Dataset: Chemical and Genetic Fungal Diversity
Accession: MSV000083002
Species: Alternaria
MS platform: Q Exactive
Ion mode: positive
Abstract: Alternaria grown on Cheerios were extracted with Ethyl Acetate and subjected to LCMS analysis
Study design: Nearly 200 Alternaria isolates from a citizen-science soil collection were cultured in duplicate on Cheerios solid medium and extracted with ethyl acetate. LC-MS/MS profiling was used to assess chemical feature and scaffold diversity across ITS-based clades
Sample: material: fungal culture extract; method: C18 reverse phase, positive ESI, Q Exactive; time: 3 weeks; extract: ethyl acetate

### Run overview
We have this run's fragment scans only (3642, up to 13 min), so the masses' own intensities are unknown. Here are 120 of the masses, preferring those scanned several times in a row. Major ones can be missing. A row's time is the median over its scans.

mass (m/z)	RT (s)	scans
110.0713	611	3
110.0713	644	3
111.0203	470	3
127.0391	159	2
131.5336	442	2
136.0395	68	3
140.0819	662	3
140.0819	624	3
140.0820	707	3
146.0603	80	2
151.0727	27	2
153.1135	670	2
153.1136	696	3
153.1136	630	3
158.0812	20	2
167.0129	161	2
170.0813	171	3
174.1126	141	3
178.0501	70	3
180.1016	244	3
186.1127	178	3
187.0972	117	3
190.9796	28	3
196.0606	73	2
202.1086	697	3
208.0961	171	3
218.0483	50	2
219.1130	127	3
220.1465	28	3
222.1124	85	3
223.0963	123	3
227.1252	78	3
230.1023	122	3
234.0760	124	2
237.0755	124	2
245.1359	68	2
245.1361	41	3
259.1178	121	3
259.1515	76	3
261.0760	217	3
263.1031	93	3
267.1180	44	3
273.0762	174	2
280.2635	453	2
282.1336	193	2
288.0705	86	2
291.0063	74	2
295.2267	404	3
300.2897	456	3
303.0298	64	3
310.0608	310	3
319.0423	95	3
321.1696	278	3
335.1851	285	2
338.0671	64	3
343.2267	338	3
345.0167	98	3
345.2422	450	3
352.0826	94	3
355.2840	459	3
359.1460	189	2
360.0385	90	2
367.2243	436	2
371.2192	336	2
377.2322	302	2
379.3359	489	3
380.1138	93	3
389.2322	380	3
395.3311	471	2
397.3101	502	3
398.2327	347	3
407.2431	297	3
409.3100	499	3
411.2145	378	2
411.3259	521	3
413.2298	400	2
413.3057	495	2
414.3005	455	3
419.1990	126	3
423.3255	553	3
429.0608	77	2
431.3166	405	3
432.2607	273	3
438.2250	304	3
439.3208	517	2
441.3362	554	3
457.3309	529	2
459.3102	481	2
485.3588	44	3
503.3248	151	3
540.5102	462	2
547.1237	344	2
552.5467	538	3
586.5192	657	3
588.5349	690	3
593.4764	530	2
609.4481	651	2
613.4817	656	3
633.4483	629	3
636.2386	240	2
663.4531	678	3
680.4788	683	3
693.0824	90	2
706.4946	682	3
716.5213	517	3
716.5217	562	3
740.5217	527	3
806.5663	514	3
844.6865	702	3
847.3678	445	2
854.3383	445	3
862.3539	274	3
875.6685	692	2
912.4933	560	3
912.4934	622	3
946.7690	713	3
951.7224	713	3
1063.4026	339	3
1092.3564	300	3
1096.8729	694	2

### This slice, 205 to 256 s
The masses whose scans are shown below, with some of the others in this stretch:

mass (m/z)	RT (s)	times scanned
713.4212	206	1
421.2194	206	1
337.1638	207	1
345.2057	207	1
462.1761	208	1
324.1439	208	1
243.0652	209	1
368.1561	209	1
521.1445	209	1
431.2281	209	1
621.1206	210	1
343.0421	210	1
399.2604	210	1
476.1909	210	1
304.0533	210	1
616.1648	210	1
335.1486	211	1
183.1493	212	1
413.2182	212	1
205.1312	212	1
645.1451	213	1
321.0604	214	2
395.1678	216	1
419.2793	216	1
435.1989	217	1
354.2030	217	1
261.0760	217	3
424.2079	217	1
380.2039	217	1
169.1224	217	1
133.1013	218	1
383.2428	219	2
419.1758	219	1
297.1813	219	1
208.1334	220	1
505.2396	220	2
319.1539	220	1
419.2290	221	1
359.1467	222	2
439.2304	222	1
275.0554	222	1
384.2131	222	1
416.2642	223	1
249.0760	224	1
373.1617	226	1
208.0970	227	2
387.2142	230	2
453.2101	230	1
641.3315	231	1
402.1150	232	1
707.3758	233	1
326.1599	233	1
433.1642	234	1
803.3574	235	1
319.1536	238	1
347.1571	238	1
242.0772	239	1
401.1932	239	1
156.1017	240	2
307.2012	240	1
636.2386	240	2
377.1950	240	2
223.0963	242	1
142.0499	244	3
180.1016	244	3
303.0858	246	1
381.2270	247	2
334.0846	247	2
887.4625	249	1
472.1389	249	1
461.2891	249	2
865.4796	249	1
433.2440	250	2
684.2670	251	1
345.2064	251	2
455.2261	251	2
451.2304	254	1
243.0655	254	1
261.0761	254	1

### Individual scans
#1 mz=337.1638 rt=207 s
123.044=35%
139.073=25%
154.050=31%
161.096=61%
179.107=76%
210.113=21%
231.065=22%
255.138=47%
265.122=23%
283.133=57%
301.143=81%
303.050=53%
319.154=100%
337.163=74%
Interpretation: Ion formula probably C18H25O6+.
Peak formulas, by exact mass:
123.044 = C7H7O2+
161.096 = C11H13O+
179.107 = C11H15O2+
255.138 = C17H19O2+
265.122 = C18H17O2+
283.133 = C18H19O3+ (loss of 3 H2O)
301.143 = C18H21O4+ (loss of 2 H2O)
319.154 = C18H23O5+ (loss of H2O)
337.163 = C18H25O6+ (precursor)

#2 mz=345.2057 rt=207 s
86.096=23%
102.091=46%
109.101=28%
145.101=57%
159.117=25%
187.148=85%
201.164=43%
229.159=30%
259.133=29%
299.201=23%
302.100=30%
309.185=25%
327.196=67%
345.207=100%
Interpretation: Mass differences fit H2O to 327.196, 2 H2O to 309.185, CH2O2 to 299.201. Small ions: 159.117 C12H15+, 145.101 C11H13+, 109.101 C8H13+, 102.091 C5H12NO+, 86.096 C5H12N+.

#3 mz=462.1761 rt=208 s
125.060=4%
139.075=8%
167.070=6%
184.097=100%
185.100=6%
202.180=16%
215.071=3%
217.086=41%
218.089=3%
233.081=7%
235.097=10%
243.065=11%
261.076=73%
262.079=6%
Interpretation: Ion C23H28NO9+, likely [M+H]+ of C23H27NO9; structure open.
Peak formulas, by exact mass:
125.060 = C7H9O2+
139.075 = C8H11O2+
167.070 = C9H11O3+
184.097 = C9H14NO3+
217.086 = C13H13O3+
233.081 = C13H13O4+
235.097 = C13H15O4+
243.065 = C14H11O4+
261.076 = C14H13O5+

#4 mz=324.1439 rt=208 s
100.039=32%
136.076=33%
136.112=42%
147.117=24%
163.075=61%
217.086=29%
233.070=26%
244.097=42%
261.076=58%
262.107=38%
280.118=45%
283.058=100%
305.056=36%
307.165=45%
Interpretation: Reads as metal adduct ion.

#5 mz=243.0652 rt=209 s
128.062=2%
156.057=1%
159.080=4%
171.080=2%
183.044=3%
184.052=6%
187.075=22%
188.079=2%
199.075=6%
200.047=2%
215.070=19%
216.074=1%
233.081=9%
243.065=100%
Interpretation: Ion C14H11O4+, likely [M+H]+ of C14H10O4; structure open.
Peak formulas, by exact mass:
159.080 = C11H11O+ (loss of C3O3)
171.080 = C12H11O+ (loss of C2O3)
183.044 = C12H7O2+ (loss of C2H4O2)
184.052 = C12H8O2+•
187.075 = C12H11O2+ (loss of C2O2)
199.075 = C13H11O2+ (loss of CO2)
215.070 = C13H11O3+ (loss of CO)
243.065 = C14H11O4+ (precursor)

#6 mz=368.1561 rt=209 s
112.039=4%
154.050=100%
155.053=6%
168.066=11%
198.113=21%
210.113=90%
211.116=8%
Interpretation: Small ions: 168.066 C8H10NO3+, 154.050 C7H8NO3+.

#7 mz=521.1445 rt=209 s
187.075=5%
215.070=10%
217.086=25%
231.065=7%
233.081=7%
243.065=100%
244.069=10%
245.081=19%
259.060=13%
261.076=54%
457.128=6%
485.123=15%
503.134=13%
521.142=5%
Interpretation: Ion formula probably C28H25O10+.
Peak formulas, by exact mass:
187.075 = C12H11O2+
215.070 = C13H11O3+
217.086 = C13H13O3+
231.065 = C13H11O4+
233.081 = C13H13O4+
243.065 = C14H11O4+
245.081 = C14H13O4+
259.060 = C14H11O5+
261.076 = C14H13O5+
457.128 = C27H21O7+ (loss of CH2O2 + H2O)
485.123 = C28H21O8+ (loss of 2 H2O)
503.134 = C28H23O9+ (loss of H2O)
521.142 = C28H25O10+ (precursor)

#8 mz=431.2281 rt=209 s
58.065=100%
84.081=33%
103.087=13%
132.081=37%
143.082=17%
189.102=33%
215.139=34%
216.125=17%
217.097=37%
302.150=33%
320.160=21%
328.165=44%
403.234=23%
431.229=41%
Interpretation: Ion formula probably C22H31N4O5+.
Peak formulas, by exact mass:
58.065 = C3H8N+
84.081 = C5H10N+
103.087 = C4H11N2O+
132.081 = C9H10N+
143.082 = C6H11N2O2+
189.102 = C11H13N2O+
215.139 = C10H19N2O3+
216.125 = C13H16N2O+•
217.097 = C12H13N2O2+
302.150 = C16H20N3O3+
320.160 = C16H22N3O4+
328.165 = C18H22N3O3+
403.234 = C21H31N4O4+ (loss of CO)
431.229 = C22H31N4O5+ (precursor)

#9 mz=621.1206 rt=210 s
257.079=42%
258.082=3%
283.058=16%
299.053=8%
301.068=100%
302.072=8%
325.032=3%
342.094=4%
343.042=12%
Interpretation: Ion formula probably C29H26NaO14+. This ion alone may not settle the call.
Peak formulas, by exact mass:
257.079 = C13H14NaO4+
283.058 = C14H12NaO5+
299.053 = C14H12NaO6+
301.068 = C14H14NaO6+
343.042 = C15H12NaO8+

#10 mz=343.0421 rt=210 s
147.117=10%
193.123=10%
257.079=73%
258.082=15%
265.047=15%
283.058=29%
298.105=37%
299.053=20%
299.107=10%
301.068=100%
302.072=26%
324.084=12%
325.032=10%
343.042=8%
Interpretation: Ion C15H12NaO8+, likely [M+Na]+ of C15H12O8; structure open. Some main peaks are unassigned, so the spectrum may be mixed.

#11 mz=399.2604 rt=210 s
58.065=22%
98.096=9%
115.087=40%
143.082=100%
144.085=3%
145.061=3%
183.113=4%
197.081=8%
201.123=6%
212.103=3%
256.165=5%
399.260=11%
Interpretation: Ion C19H35N4O5+, likely [M+H]+ of C19H34N4O5; structure open.
Peak formulas, by exact mass:
58.065 = C3H8N+
98.096 = C6H12N+
115.087 = C5H11N2O+
143.082 = C6H11N2O2+
197.081 = C10H13O4+
201.123 = C9H17N2O3+
256.165 = C12H22N3O3+
399.260 = C19H35N4O5+ (precursor)

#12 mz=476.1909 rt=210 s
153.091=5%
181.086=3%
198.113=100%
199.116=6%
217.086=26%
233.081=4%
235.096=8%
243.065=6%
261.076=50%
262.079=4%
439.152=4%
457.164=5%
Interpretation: Ion formula probably C24H30NO9+.
Peak formulas, by exact mass:
153.091 = C9H13O2+
198.113 = C10H16NO3+
217.086 = C13H13O3+
233.081 = C13H13O4+
235.096 = C13H15O4+
243.065 = C14H11O4+
261.076 = C14H13O5+

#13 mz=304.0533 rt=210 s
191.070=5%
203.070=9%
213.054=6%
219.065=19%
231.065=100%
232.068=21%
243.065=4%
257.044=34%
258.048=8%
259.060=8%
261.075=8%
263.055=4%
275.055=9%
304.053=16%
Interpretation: Ion formula probably C15H11O7+. What was isolated is the M+1 isotope of that ion.

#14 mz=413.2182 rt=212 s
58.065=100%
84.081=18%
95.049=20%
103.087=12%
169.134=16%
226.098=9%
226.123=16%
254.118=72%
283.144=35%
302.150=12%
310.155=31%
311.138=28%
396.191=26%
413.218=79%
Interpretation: Ion C22H29N4O4+, likely [M+H]+ of C22H28N4O4; structure open. Class: Carboxylic acids and derivatives.
Peak formulas, by exact mass:
58.065 = C3H8N+
84.081 = C5H10N+
95.049 = C6H7O+
103.087 = C4H11N2O+
169.134 = C9H17N2O+
226.098 = C13H12N3O+
226.123 = C15H16NO+
254.118 = C16H16NO2+
283.144 = C17H19N2O2+
302.150 = C16H20N3O3+
310.155 = C18H20N3O2+
396.191 = C22H26N3O4+ (loss of NH3)
413.218 = C22H29N4O4+ (precursor)

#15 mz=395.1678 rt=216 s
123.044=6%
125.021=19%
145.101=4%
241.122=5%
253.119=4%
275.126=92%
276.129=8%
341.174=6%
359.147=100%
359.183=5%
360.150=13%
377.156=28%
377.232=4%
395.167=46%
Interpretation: Ion C18H28NaO8+, likely [M+Na]+ of C18H28O8; structure open.
Peak formulas, by exact mass:
123.044 = C7H7O2+
125.021 = C4H6NaO3+
241.122 = C16H17O2+
275.126 = C14H20NaO4+
377.156 = C18H26NaO7+ (loss of H2O)
395.167 = C18H28NaO8+ (precursor)

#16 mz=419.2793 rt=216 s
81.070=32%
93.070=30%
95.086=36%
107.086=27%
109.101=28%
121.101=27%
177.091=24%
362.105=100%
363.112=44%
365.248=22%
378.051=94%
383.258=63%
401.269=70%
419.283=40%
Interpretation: The ion is C25H39O5+.
Peak formulas, by exact mass:
81.070 = C6H9+
93.070 = C7H9+
95.086 = C7H11+
107.086 = C8H11+
109.101 = C8H13+
121.101 = C9H13+
177.091 = C11H13O2+
365.248 = C25H33O2+ (loss of 3 H2O)
383.258 = C25H35O3+ (loss of 2 H2O)
401.269 = C25H37O4+ (loss of H2O)
419.283 = C25H39O5+ (precursor)

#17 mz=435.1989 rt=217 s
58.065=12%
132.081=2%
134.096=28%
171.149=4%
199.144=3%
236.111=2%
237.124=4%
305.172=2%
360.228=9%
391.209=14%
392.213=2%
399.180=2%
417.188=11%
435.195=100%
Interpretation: Comes out with scan 14, and the two masses fit one molecule, C22H28N4O4, as [M+H]+ there and [M+Na]+ here. Without that clue: Mass differences fit H2O to 417.188, CO2 to 391.209. Small ions: 171.149 C9H19N2O+, 134.096 C9H12N+, 132.081 C9H10N+, 58.065 C3H8N+. Tentative formulas, best first: C19H27N6O6+ 0.21.

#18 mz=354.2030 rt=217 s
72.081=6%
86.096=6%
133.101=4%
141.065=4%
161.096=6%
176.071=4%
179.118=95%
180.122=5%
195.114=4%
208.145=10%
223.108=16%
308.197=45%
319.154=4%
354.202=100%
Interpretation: Mass differences fit CH2O2 to 308.197, C6H10O4 to 208.145. Small ions: 86.096 C5H12N+, 72.081 C4H10N+. Tentative formulas, best first: C17H28N3O5+ 0.44.

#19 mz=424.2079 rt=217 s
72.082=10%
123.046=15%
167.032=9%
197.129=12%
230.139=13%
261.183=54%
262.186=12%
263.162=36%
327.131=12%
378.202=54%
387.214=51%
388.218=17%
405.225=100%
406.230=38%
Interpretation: Ion formula probably C20H30N3O7+.

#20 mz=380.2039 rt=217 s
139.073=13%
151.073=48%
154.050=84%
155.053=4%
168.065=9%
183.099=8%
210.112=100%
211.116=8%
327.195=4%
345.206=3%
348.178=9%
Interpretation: Small ions: 168.065 C8H10NO3+, 154.050 C7H8NO3+.

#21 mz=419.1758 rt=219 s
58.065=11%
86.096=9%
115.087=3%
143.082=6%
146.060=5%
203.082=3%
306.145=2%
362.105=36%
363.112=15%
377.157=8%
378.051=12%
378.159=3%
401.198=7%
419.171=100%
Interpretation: Small ions: 143.082 C6H11N2O2+, 115.087 C5H11N2O+, 86.096 C5H12N+, 58.065 C3H8N+.

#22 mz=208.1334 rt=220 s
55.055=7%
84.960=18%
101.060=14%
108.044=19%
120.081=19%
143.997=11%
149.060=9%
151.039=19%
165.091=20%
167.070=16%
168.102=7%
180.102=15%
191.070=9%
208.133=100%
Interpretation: Ion formula probably C12H18NO2+.
Peak formulas, by exact mass:
55.055 = C4H7+
101.060 = C5H9O2+
108.044 = C6H6NO+
120.081 = C8H10N+ (loss of C4H8O2)
149.060 = C9H9O2+ (loss of C3H9N)
165.091 = C10H13O2+ (loss of C2H5N)
168.102 = C9H14NO2+ (loss of C3H4)
180.102 = C10H14NO2+ (loss of C2H4)
208.133 = C12H18NO2+ (precursor)

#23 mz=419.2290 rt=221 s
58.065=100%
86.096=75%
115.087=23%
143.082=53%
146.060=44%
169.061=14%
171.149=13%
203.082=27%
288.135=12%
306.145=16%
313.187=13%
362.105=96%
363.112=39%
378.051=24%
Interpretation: Ion C21H31N4O5+, likely [M+H]+ of C21H30N4O5; structure open. Class: Carboxylic acids and derivatives.
Peak formulas, by exact mass:
58.065 = C3H8N+
86.096 = C5H12N+
115.087 = C5H11N2O+
143.082 = C6H11N2O2+
146.060 = C9H8NO+
169.061 = C7H9N2O3+
171.149 = C9H19N2O+
203.082 = C11H11N2O2+
288.135 = C15H18N3O3+
306.145 = C15H20N3O4+
313.187 = C14H25N4O4+

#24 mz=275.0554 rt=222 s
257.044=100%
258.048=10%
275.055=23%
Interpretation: Ion formula probably C14H11O6+.
Peak formulas, by exact mass:
257.044 = C14H9O5+ (loss of H2O)
275.055 = C14H11O6+ (precursor)

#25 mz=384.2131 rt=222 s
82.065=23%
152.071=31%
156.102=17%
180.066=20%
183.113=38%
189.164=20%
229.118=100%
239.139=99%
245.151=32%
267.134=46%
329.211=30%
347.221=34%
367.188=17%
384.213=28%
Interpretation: Ion C18H30N3O6+, likely [M+H]+ of C18H29N3O6; structure open.
Peak formulas, by exact mass:
82.065 = C5H8N+
152.071 = C8H10NO2+
156.102 = C8H14NO2+
180.066 = C9H10NO3+
183.113 = C9H15N2O2+
189.164 = C14H21+
229.118 = C10H17N2O4+
239.139 = C12H19N2O3+
267.134 = C13H19N2O4+
384.213 = C18H30N3O6+ (precursor)

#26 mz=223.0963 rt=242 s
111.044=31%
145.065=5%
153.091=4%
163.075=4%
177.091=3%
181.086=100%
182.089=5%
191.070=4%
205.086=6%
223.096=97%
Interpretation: The ion is C12H15O4+.
Peak formulas, by exact mass:
111.044 = C6H7O2+
145.065 = C10H9O+ (loss of C2H6O3)
153.091 = C9H13O2+ (loss of C3H2O2)
181.086 = C10H13O3+ (loss of C2H2O)
205.086 = C12H13O3+ (loss of H2O)
223.096 = C12H15O4+ (precursor)

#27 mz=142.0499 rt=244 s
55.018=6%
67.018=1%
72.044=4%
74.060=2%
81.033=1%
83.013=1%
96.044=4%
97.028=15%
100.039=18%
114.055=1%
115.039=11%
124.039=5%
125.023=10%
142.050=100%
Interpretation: The ion is C6H8NO3+.
Peak formulas, by exact mass:
55.018 = C3H3O+ (loss of C3H5NO2)
67.018 = C4H3O+ (loss of C2H5NO2)
72.044 = C3H6NO+ (loss of C3H2O2)
81.033 = C5H5O+ (loss of CH3NO2)
83.013 = C4H3O2+ (loss of C2H5NO)
96.044 = C5H6NO+ (loss of CH2O2)
97.028 = C5H5O2+ (loss of CH3NO)
100.039 = C4H6NO2+ (loss of C2H2O)
114.055 = C5H8NO2+ (loss of CO)
115.039 = C5H7O3+ (loss of HCN)
124.039 = C6H6NO2+ (loss of H2O)
125.023 = C6H5O3+ (loss of NH3)
142.050 = C6H8NO3+ (precursor)

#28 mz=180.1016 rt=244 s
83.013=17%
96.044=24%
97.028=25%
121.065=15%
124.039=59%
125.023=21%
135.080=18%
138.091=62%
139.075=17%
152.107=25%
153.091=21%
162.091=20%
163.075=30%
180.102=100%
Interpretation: Ion formula probably C10H14NO2+.
Peak formulas, by exact mass:
83.013 = C4H3O2+ (loss of C6H11N)
96.044 = C5H6NO+ (loss of C5H8O)
97.028 = C5H5O2+ (loss of C5H9N)
121.065 = C8H9O+ (loss of C2H5NO)
124.039 = C6H6NO2+ (loss of C4H8)
135.080 = C9H11O+ (loss of CH3NO)
138.091 = C8H12NO+ (loss of C2H2O)
139.075 = C8H11O2+ (loss of C2H3N)
152.107 = C9H14NO+ (loss of CO)
153.091 = C9H13O2+ (loss of HCN)
162.091 = C10H12NO+ (loss of H2O)
163.075 = C10H11O2+ (loss of NH3)
180.102 = C10H14NO2+ (precursor)

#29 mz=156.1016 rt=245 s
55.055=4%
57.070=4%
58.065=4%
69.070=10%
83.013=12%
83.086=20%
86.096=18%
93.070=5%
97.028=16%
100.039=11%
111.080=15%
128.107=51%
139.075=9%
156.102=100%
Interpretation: The ion is C8H14NO2+. Possibly formed in the source.
Peak formulas, by exact mass:
55.055 = C4H7+
57.070 = C4H9+ (loss of C4H5NO2)
58.065 = C3H8N+ (loss of C5H6O2)
69.070 = C5H9+ (loss of C3H5NO2)
83.013 = C4H3O2+ (loss of C4H11N)
83.086 = C6H11+ (loss of C2H3NO2)
86.096 = C5H12N+ (loss of C3H2O2)
93.070 = C7H9+ (loss of CH5NO2)
97.028 = C5H5O2+ (loss of C3H9N)
100.039 = C4H6NO2+ (loss of C4H8)
111.080 = C7H11O+ (loss of CH3NO)
128.107 = C7H14NO+ (loss of CO)
139.075 = C8H11O2+ (loss of NH3)
156.102 = C8H14NO2+ (precursor)

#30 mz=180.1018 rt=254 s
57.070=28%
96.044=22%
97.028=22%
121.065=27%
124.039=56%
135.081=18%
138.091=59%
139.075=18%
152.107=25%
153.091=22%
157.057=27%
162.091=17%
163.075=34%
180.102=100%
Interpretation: Ion formula probably C10H14NO2+.
Peak formulas, by exact mass:
57.070 = C4H9+
96.044 = C5H6NO+ (loss of C5H8O)
97.028 = C5H5O2+ (loss of C5H9N)
121.065 = C8H9O+ (loss of C2H5NO)
124.039 = C6H6NO2+ (loss of C4H8)
135.081 = C9H11O+ (loss of CH3NO)
138.091 = C8H12NO+ (loss of C2H2O)
139.075 = C8H11O2+ (loss of C2H3N)
152.107 = C9H14NO+ (loss of CO)
153.091 = C9H13O2+ (loss of HCN)
162.091 = C10H12NO+ (loss of H2O)
163.075 = C10H11O2+ (loss of NH3)
180.102 = C10H14NO2+ (precursor)

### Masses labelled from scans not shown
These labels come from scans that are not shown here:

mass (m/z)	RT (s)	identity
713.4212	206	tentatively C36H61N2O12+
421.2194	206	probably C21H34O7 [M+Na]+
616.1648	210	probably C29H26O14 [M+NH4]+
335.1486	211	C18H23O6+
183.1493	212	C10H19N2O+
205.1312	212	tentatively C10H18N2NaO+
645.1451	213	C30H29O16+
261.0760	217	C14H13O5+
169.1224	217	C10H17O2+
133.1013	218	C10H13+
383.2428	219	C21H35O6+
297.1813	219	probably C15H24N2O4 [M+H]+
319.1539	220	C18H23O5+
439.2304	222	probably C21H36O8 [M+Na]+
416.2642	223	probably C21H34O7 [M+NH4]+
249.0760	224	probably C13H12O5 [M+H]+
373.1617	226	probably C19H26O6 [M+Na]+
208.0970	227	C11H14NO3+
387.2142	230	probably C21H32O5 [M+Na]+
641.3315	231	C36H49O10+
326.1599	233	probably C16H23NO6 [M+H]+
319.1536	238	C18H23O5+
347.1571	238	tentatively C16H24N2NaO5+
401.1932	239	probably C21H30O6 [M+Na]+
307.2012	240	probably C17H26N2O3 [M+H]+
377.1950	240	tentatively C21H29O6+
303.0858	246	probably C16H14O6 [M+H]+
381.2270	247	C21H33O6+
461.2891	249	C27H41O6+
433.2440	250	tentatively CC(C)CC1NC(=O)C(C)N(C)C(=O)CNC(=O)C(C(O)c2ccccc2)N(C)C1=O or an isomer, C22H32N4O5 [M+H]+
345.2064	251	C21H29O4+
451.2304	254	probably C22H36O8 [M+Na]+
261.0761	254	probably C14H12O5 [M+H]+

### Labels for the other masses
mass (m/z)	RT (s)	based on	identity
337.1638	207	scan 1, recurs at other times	tentatively C18H25O6+ (perhaps background, or a peak's tail)
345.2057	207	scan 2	unlabelled
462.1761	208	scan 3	probably C23H27NO9 [M+H]+
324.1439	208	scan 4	probably a metal adduct ion
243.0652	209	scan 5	probably C14H10O4 [M+H]+
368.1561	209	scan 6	unlabelled
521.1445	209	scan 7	tentatively C28H25O10+
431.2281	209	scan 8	tentatively C22H31N4O5+
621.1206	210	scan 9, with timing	probably [M+Na]+ of the molecule that gives 616.1648 (C29H26O14)
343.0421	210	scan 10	probably C15H12O8 [M+Na]+ (the spectrum may be mixed)
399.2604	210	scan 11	probably C19H34N4O5 [M+H]+
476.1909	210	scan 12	tentatively C24H30NO9+
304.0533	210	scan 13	perhaps an isotope peak of C15H11O7+
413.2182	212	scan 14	probably C22H28N4O4 [M+H]+
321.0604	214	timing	probably [M+H]+ of the molecule that gives 343.0421 (C15H12O8)
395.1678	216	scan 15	probably C18H28O8 [M+Na]+
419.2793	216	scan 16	C25H39O5+
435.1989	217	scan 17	unlabelled
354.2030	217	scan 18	unlabelled
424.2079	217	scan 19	tentatively C20H30N3O7+
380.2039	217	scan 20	unlabelled
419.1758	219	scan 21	unlabelled
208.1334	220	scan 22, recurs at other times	tentatively C12H18NO2+ (perhaps background, or a peak's tail)
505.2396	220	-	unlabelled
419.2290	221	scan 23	probably C21H30N4O5 [M+H]+
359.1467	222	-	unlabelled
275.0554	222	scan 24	tentatively C14H11O6+
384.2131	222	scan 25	probably C18H29N3O6 [M+H]+
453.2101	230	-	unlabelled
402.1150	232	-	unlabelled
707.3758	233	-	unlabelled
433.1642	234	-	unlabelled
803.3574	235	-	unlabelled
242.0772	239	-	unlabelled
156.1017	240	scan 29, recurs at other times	C8H14NO2+ (perhaps background, or a peak's tail)
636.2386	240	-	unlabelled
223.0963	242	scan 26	C12H15O4+
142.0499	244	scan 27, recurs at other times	C6H8NO3+ (perhaps background, or a peak's tail)
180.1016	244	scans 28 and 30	tentatively C10H14NO2+
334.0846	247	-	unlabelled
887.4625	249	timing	probably [2M+Na]+ of the molecule that gives 433.2440 (C22H32N4O5)
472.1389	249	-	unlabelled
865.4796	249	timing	probably [2M+H]+ of the molecule that gives 433.2440 (C22H32N4O5)
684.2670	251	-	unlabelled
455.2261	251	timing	probably [M+Na]+ of the molecule that gives 433.2440 (C22H32N4O5)
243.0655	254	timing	probably [M+H-H2O]+ of the molecule that gives 261.0761 (C14H12O5)

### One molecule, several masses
- At 210 s, 2 masses probably come from one molecule, C15H12O8: 343.0421 [M+Na]+ and 321.0604 [M+H]+.
- At 210 s, 2 masses probably come from one molecule, C29H26O14: 616.1648 [M+NH4]+ and 621.1206 [M+Na]+.
- At 250 s, 4 masses probably come from one molecule, tentatively CC(C)CC1NC(=O)C(C)N(C)C(=O)CNC(=O)C(C(O)c2ccccc2)N(C)C1=O or an isomer (C22H32N4O5): 433.2440 [M+H]+, 455.2261 [M+Na]+, 865.4796 [2M+H]+ and 887.4625 [2M+Na]+.
- At 254 s, 2 masses probably come from one molecule, C14H12O5: 261.0761 [M+H]+ and 243.0655 [M+H-H2O]+.